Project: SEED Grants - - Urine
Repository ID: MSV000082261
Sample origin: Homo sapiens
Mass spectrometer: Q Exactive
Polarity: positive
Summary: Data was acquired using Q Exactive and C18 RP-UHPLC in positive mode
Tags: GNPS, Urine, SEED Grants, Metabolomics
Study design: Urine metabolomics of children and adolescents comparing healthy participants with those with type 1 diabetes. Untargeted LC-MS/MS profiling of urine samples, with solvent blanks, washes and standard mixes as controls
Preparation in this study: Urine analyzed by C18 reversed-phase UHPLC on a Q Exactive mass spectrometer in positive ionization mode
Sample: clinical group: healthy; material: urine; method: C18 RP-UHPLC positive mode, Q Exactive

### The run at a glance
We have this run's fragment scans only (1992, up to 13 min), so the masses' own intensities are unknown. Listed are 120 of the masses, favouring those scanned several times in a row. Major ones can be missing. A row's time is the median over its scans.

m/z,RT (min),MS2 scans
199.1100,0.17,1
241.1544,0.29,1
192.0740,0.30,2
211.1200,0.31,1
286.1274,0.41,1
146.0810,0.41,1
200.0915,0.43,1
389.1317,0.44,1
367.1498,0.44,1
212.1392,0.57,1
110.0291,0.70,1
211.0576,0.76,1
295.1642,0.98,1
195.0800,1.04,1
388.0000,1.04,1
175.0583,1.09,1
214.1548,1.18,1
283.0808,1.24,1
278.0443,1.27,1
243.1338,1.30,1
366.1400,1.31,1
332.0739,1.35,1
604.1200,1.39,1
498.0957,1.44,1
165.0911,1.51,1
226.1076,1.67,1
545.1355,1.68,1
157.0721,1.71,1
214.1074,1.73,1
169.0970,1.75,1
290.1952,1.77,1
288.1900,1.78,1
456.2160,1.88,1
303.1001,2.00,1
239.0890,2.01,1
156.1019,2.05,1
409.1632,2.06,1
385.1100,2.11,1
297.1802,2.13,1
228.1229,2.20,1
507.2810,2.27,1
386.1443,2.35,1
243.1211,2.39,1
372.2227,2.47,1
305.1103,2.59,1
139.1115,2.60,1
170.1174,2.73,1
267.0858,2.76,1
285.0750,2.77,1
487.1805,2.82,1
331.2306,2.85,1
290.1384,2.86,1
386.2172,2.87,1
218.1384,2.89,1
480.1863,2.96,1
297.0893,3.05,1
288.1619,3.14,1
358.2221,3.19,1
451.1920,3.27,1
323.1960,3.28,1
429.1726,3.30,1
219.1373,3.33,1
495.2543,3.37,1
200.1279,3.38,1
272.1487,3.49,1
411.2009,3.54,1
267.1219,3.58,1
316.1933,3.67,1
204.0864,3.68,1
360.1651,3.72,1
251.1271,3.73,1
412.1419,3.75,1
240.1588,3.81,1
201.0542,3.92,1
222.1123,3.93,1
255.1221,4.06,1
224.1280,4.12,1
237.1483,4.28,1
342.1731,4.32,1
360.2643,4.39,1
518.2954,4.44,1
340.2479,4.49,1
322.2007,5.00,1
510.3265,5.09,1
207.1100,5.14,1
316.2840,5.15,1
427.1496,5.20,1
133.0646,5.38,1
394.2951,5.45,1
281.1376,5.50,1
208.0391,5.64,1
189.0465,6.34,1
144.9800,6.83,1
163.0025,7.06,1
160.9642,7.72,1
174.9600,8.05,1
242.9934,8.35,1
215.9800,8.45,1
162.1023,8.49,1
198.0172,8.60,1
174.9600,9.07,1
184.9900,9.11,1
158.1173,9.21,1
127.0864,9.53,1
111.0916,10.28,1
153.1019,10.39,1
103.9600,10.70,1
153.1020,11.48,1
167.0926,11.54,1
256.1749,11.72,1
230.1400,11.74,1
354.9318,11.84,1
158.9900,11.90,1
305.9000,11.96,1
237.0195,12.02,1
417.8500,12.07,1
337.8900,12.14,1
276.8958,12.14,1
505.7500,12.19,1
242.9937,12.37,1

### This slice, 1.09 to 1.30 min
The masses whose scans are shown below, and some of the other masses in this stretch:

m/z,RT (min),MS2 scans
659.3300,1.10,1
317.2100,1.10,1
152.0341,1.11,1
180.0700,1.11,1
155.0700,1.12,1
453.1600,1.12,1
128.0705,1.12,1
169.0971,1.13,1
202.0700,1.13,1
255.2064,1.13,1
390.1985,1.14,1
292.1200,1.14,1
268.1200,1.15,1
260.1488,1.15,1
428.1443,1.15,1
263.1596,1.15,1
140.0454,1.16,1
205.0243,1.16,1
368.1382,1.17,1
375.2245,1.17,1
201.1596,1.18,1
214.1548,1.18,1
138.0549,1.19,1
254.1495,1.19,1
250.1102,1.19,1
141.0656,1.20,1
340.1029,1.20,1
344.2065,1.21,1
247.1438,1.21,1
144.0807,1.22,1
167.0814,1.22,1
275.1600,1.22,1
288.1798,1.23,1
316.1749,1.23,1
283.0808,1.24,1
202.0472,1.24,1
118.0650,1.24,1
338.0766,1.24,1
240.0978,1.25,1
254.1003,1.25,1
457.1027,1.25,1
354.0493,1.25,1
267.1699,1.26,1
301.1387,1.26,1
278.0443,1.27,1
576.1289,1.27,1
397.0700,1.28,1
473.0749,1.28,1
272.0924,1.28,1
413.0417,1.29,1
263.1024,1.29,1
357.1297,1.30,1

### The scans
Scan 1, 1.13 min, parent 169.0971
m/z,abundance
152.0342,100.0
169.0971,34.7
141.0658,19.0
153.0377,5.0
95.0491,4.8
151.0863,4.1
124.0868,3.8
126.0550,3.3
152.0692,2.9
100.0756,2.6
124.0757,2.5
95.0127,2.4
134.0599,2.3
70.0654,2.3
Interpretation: C8H13N2O2+; most likely C8H12N2O2 as [M+H]+. No structure assigned. Some main peaks are unassigned, so the spectrum may be mixed.

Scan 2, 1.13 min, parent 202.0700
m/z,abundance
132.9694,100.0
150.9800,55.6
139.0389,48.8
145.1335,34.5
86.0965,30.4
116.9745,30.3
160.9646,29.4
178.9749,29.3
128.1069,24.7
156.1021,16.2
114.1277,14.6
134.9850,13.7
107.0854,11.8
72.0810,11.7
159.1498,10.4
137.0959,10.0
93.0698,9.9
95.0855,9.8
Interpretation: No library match. No confident formula. Fragments with one fitting formula: 139.0389 C7H7O3+, 72.0810 C4H10N+.

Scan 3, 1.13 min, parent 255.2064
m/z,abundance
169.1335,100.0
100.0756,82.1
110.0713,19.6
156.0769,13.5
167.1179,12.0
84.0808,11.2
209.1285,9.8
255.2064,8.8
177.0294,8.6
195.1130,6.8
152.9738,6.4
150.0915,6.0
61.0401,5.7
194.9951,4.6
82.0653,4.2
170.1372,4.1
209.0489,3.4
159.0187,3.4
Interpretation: Ion formula probably C14H27N2O2+.
Peak assignments: 255.2064 C14H27N2O2+ precursor; 169.1335 C9H17N2O+ (C5H10O lost); 167.1179 C9H15N2O+ (C5H12O lost); 100.0756 C5H10NO+ (C9H17NO lost); 84.0808 C5H10N+ (C9H17NO2 lost); 82.0653 C5H8N+ (C9H19NO2 lost)

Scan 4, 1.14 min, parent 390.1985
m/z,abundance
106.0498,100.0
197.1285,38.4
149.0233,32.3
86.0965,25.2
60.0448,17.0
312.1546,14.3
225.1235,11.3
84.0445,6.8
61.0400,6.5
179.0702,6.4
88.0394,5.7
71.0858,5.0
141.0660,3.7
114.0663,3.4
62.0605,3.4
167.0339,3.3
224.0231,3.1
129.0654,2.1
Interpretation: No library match. No confident formula. Fragments with one fitting formula: 106.0498 C3H8NO3+, 88.0394 C3H6NO2+, 86.0965 C5H12N+, 84.0445 C4H6NO+, 60.0448 C2H6NO+. Possible markers: 86.0965 (leucine or isoleucine immonium).

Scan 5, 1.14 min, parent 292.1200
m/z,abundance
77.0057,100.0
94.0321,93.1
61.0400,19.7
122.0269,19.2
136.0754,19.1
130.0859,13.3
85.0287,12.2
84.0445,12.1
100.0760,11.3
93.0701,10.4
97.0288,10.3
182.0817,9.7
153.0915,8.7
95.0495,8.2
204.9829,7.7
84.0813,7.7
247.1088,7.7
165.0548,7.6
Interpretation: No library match. Formula candidates: C12H22NO5S+, score 0.36. Fragments with one fitting formula: 153.0915 C9H13O2+, 136.0754 C8H10NO+, 100.0760 C5H10NO+, 97.0288 C5H5O2+, 95.0495 C6H7O+, 93.0701 C7H9+, 85.0287 C4H5O2+, 84.0813 C5H10N+, 84.0445 C4H6NO+. Possible markers: 136.0754 (tyrosine immonium).

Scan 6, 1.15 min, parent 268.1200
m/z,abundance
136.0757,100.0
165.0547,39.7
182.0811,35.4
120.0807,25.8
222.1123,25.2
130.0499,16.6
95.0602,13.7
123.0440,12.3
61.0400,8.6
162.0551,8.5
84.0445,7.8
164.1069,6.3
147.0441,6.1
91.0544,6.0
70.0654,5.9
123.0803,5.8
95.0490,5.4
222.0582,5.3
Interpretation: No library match. No confident formula. Fragments with one fitting formula: 164.1069 C10H14NO+, 136.0757 C8H10NO+, 123.0803 C8H11O+, 120.0807 C8H10N+, 95.0602 C5H7N2+, 95.0490 C6H7O+, 91.0544 C7H7+, 84.0445 C4H6NO+, 70.0654 C4H8N+. Possible markers: 136.0757 (tyrosine immonium), 120.0807 (phenylalanine immonium).

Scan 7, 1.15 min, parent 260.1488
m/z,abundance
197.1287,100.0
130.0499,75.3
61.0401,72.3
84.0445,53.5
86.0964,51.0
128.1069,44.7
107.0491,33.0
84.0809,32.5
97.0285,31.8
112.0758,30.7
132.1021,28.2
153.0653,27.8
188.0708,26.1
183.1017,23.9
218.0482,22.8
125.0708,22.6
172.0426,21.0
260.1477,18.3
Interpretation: Ion formula probably C12H22NO5+.
Peak assignments: 260.1477 C12H22NO5+ precursor; 183.1017 C10H15O3+ (C2H7NO2 lost); 132.1021 C6H14NO2+ (C6H8O3 lost); 130.0499 C5H8NO3+ (C7H14O2 lost); 128.1069 C7H14NO+ (C5H8O4 lost); 112.0758 C6H10NO+ (C6H12O4 lost); 107.0491 C7H7O+; 97.0285 C5H5O2+ (C7H17NO3 lost); 86.0964 C5H12N+ (C7H10O5 lost); 84.0809 C5H10N+ (C7H12O5 lost); 84.0445 C4H6NO+ (C8H16O4 lost)

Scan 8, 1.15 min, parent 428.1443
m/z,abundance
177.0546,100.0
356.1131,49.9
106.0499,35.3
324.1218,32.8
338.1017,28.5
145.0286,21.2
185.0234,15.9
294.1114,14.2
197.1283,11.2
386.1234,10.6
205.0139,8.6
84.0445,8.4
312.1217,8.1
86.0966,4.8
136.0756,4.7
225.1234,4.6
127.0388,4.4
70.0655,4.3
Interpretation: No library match. Formula candidates: C21H22N3O7+, score 0.72. If right, neutral C21H21N3O7, [M+H]+. Assuming C21H22N3O7+: peaks explained: 386.1234 C20H20NO7+, 356.1131 C19H18NO6+, 338.1017 C19H16NO5+, 324.1218 C19H18NO4+, 312.1217 C18H18NO4+, 294.1114 C18H16NO3+, 225.1234 C11H17N2O3+, 177.0546 C10H9O3+, 145.0286 C9H5O2+, 136.0756 C8H10NO+, 127.0388 C6H7O3+, 106.0499 C3H8NO3+, 86.0966 C5H12N+, 84.0445 C4H6NO+, 70.0655 C4H8N+.

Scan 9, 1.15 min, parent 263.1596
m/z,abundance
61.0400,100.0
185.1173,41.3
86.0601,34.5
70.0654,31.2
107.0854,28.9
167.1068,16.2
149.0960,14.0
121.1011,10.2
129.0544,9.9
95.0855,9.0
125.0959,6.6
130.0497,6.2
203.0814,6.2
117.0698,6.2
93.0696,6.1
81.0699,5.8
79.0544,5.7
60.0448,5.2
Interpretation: Ion formula probably C11H23N2O5+.
Peak assignments: 185.1173 C10H17O3+ (CH6N2O2 lost); 167.1068 C10H15O2+; 149.0960 C10H13O+; 130.0497 C5H8NO3+ (C6H15NO2 lost); 129.0544 C6H9O3+ (C5H14N2O2 lost); 125.0959 C8H13O+ (C3H10N2O4 lost); 121.1011 C9H13+; 117.0698 C9H9+; 107.0854 C8H11+; 95.0855 C7H11+ (C4H12N2O5 lost); 93.0696 C7H9+; 86.0601 C4H8NO+ (C7H15NO4 lost); 81.0699 C6H9+ (C5H14N2O5 lost); 79.0544 C6H7+; 70.0654 C4H8N+ (C7H15NO5 lost); 60.0448 C2H6NO+

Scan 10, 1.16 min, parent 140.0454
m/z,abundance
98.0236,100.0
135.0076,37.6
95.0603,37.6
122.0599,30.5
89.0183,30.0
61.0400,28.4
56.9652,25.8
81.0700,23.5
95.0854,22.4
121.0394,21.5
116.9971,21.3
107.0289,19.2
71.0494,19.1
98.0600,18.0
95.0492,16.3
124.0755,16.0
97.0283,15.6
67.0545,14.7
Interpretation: Ion formula probably C5H6N3O2+. Another ion of the same compound would help confirm this. Some main peaks are unassigned, so the spectrum may be mixed.

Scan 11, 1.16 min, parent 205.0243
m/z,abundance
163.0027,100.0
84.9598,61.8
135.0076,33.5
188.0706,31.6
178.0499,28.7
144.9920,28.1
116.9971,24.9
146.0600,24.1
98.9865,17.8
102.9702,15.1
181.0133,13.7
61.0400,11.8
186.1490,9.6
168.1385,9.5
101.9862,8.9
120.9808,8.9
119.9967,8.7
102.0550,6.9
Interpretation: Reads as calcium adduct ion (CaC3H9N4O4+).

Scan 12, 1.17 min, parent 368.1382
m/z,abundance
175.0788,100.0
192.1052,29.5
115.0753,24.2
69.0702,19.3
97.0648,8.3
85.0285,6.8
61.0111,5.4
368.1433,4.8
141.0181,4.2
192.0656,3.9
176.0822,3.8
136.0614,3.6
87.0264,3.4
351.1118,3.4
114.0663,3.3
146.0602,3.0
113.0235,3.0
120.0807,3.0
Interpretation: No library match. Formula candidates: C14H26NO8S+, score 0.10. Fragments with one fitting formula: 115.0753 C6H11O2+, 97.0648 C6H9O+, 85.0285 C4H5O2+, 69.0702 C5H9+.

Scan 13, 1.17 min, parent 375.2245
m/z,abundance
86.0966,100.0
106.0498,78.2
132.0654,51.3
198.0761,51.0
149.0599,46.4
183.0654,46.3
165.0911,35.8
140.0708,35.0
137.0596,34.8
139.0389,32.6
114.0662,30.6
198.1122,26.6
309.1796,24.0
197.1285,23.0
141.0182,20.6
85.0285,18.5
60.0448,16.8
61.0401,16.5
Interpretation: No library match. No confident formula. Fragments with one fitting formula: 141.0182 C6H5O4+, 140.0708 C7H10NO2+, 139.0389 C7H7O3+, 132.0654 C5H10NO3+, 114.0662 C4H8N3O+, 106.0498 C3H8NO3+, 86.0966 C5H12N+, 85.0285 C4H5O2+, 60.0448 C2H6NO+. Possible markers: 86.0966 (leucine or isoleucine immonium).

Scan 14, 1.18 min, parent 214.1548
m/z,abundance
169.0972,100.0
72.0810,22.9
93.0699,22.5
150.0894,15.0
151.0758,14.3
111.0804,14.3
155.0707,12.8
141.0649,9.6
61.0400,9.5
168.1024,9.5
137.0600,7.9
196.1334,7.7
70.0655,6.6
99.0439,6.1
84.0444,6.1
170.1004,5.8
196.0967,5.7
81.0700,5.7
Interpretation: Ion formula probably C10H20N3O2+.
Peak assignments: 169.0972 C8H13N2O2+ (C2H7N lost); 168.1024 C9H14NO2+ (CH6N2 lost); 141.0649 C6H9N2O2+ (C4H11N lost); 111.0804 C7H11O+ (C3H9N3O lost); 99.0439 C5H7O2+ (C5H13N3 lost); 93.0699 C7H9+ (C3H11N3O2 lost); 84.0444 C4H6NO+ (C6H14N2O lost); 81.0700 C6H9+ (C4H11N3O2 lost); 72.0810 C4H10N+ (C6H10N2O2 lost); 70.0655 C4H8N+ (C6H12N2O2 lost)

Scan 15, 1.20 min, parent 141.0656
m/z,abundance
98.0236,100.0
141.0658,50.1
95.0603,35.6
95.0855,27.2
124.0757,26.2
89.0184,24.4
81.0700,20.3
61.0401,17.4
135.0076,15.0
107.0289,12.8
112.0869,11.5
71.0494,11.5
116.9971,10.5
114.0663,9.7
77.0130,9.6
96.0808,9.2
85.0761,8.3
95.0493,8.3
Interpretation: C6H9N2O2+; most likely C6H8N2O2 as [M+H]+. No structure assigned.
Peak assignments: 141.0658 C6H9N2O2+ precursor; 98.0236 C4H4NO2+ (C2H5N lost); 95.0603 C5H7N2+ (CH2O2 lost); 85.0761 C4H9N2+ (C2O2 lost); 77.0130 C4HN2+; 71.0494 C4H7O+ (C2H2N2O lost)

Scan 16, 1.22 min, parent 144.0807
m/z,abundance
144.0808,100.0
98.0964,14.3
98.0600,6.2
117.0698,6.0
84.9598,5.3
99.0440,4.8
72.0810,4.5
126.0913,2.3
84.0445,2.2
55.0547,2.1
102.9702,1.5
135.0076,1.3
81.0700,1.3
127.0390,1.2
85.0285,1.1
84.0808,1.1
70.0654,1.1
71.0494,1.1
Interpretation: Ion formula probably C10H10N+. This scan alone may not settle the call.

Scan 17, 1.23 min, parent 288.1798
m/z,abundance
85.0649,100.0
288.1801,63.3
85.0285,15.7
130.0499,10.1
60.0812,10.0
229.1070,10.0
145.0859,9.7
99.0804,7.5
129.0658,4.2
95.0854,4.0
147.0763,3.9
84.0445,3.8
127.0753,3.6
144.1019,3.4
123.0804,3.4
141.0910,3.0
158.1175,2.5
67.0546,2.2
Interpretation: C14H26NO5+; most likely C14H25NO5 as [M+H]+. No structure assigned.
Ranked candidates for C14H25NO5 [M+H]+: C[N+](C)(C)CC(CC(=O)[O-])OC(=O)CC1CCCCO1 (in silico) (9%); something else (91%)
Peak assignments: 288.1801 C14H26NO5+ precursor; 229.1070 C11H17O5+ (C3H9N lost); 145.0859 C7H13O3+ (C7H13NO2 lost); 130.0499 C5H8NO3+ (C9H18O2 lost); 99.0804 C6H11O+ (C8H15NO4 lost); 85.0649 C5H9O+; 85.0285 C4H5O2+; 60.0812 C3H10N+

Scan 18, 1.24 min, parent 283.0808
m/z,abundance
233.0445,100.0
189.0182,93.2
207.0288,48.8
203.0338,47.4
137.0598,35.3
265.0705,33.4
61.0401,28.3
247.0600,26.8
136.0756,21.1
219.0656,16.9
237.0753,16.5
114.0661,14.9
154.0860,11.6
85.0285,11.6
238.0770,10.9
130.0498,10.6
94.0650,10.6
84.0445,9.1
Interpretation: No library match. No confident formula. Losses from the precursor: H2O to 265.0705, 2 H2O to 247.0600, CH2O2 to 237.0753, CH2O2 + H2O to 219.0656. Fragments with one fitting formula: 136.0756 C8H10NO+, 130.0498 C5H8NO3+, 114.0661 C4H8N3O+, 94.0650 C6H8N+, 85.0285 C4H5O2+, 84.0445 C4H6NO+. Possible markers: 136.0756 (tyrosine immonium).

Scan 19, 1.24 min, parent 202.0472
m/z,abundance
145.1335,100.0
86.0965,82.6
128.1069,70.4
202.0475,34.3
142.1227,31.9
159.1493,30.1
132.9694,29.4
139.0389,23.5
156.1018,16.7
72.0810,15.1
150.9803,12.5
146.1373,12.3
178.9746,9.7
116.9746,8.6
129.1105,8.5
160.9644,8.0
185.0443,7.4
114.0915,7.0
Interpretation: Ion formula probably C9H9NNaO3+. Another ion of the same compound would help confirm this. Some main peaks are unassigned, so the spectrum may be mixed.

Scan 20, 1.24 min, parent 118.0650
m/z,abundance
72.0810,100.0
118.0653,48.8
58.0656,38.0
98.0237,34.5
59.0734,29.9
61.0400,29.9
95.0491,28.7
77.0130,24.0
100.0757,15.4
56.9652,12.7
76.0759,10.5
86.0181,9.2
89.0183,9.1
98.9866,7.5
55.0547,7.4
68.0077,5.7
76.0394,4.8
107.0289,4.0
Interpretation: Ion formula probably C8H8N+.

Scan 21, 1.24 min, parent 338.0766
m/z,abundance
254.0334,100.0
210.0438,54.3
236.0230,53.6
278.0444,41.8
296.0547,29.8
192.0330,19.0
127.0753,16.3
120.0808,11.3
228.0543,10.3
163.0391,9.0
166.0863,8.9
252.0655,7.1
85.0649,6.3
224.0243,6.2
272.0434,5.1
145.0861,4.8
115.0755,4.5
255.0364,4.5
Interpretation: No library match. No confident formula. Fragments with one fitting formula: 127.0753 C7H11O2+, 120.0808 C8H10N+, 85.0649 C5H9O+.

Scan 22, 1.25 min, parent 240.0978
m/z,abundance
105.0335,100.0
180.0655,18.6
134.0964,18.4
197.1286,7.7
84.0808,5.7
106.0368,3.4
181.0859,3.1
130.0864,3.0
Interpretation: Ion formula C10H14N3O4+; adduct and structure open. This scan alone may not settle the call.
Peak assignments: 180.0655 C9H10NO3+ (CH4N2O lost); 134.0964 C9H12N+ (CH2N2O4 lost); 105.0335 C7H5O+ (C3H9N3O3 lost); 84.0808 C5H10N+ (C5H4N2O4 lost)

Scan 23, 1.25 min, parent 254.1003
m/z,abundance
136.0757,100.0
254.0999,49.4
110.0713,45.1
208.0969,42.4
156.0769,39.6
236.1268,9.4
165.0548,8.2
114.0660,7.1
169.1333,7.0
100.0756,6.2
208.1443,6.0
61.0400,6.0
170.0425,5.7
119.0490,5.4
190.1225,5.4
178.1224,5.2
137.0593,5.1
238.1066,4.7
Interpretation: Ion formula probably C10H17NNaO5+. Another ion of the same compound would help confirm this.

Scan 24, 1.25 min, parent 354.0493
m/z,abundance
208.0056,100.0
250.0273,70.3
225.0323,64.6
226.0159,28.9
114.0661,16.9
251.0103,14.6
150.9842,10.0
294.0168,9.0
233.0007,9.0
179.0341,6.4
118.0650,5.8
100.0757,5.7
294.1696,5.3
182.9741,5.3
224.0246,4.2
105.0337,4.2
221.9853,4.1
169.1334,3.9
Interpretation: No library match. Formula candidates: C12H12N5O6S+, score 0.17. Fragments with one fitting formula: 118.0650 C8H8N+, 114.0661 C4H8N3O+, 100.0757 C5H10NO+.

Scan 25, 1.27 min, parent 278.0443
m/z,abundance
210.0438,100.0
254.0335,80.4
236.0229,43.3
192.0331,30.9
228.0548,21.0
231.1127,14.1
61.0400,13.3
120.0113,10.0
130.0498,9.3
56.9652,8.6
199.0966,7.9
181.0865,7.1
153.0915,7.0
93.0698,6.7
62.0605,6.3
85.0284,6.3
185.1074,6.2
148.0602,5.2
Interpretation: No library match. No confident formula. Fragments with one fitting formula: 130.0498 C5H8NO3+, 93.0698 C7H9+, 85.0284 C4H5O2+, 62.0605 C2H8NO+.

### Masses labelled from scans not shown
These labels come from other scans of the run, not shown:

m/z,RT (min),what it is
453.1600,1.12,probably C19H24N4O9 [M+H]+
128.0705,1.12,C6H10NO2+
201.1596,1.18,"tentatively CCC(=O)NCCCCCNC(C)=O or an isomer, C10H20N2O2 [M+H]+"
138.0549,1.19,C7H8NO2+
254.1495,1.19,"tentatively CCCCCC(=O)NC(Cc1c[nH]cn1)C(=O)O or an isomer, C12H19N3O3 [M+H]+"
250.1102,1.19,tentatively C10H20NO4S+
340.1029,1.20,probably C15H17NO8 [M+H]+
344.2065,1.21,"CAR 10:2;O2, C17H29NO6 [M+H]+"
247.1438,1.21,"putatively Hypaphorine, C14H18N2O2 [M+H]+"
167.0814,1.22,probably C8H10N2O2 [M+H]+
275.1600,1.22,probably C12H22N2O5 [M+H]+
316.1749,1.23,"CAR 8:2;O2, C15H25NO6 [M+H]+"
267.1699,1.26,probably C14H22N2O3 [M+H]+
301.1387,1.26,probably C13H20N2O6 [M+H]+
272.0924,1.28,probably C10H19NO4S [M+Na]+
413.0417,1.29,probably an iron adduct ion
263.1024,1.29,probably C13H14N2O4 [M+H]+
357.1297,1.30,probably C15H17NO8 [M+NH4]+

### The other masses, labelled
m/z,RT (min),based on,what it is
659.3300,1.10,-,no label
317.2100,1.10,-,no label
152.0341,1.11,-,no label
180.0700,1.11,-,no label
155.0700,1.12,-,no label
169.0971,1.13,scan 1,probably C8H12N2O2 [M+H]+ (the spectrum may be mixed)
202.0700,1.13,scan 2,no label
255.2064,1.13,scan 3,tentatively C14H27N2O2+
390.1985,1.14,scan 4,no label
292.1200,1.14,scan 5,no label
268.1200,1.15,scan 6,no label
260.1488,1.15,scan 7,tentatively C12H22NO5+
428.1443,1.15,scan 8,no label
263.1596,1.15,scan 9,tentatively C11H23N2O5+
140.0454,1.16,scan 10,tentatively C5H6N3O2+ (the spectrum may be mixed)
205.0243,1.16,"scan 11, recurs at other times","probably a calcium adduct ion (perhaps background, or a peak's tail)"
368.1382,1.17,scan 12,no label
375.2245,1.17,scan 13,no label
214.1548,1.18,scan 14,tentatively C10H20N3O2+
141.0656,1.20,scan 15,probably C6H8N2O2 [M+H]+
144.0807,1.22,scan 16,tentatively C10H10N+
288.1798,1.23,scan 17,probably C14H25NO5 [M+H]+
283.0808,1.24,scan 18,no label
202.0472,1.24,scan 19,tentatively C9H9NNaO3+ (the spectrum may be mixed)
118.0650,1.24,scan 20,tentatively C8H8N+
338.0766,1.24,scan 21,no label
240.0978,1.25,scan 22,probably C10H14N3O4+
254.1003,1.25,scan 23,tentatively C10H17NNaO5+
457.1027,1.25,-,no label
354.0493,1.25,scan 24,no label
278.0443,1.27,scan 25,no label
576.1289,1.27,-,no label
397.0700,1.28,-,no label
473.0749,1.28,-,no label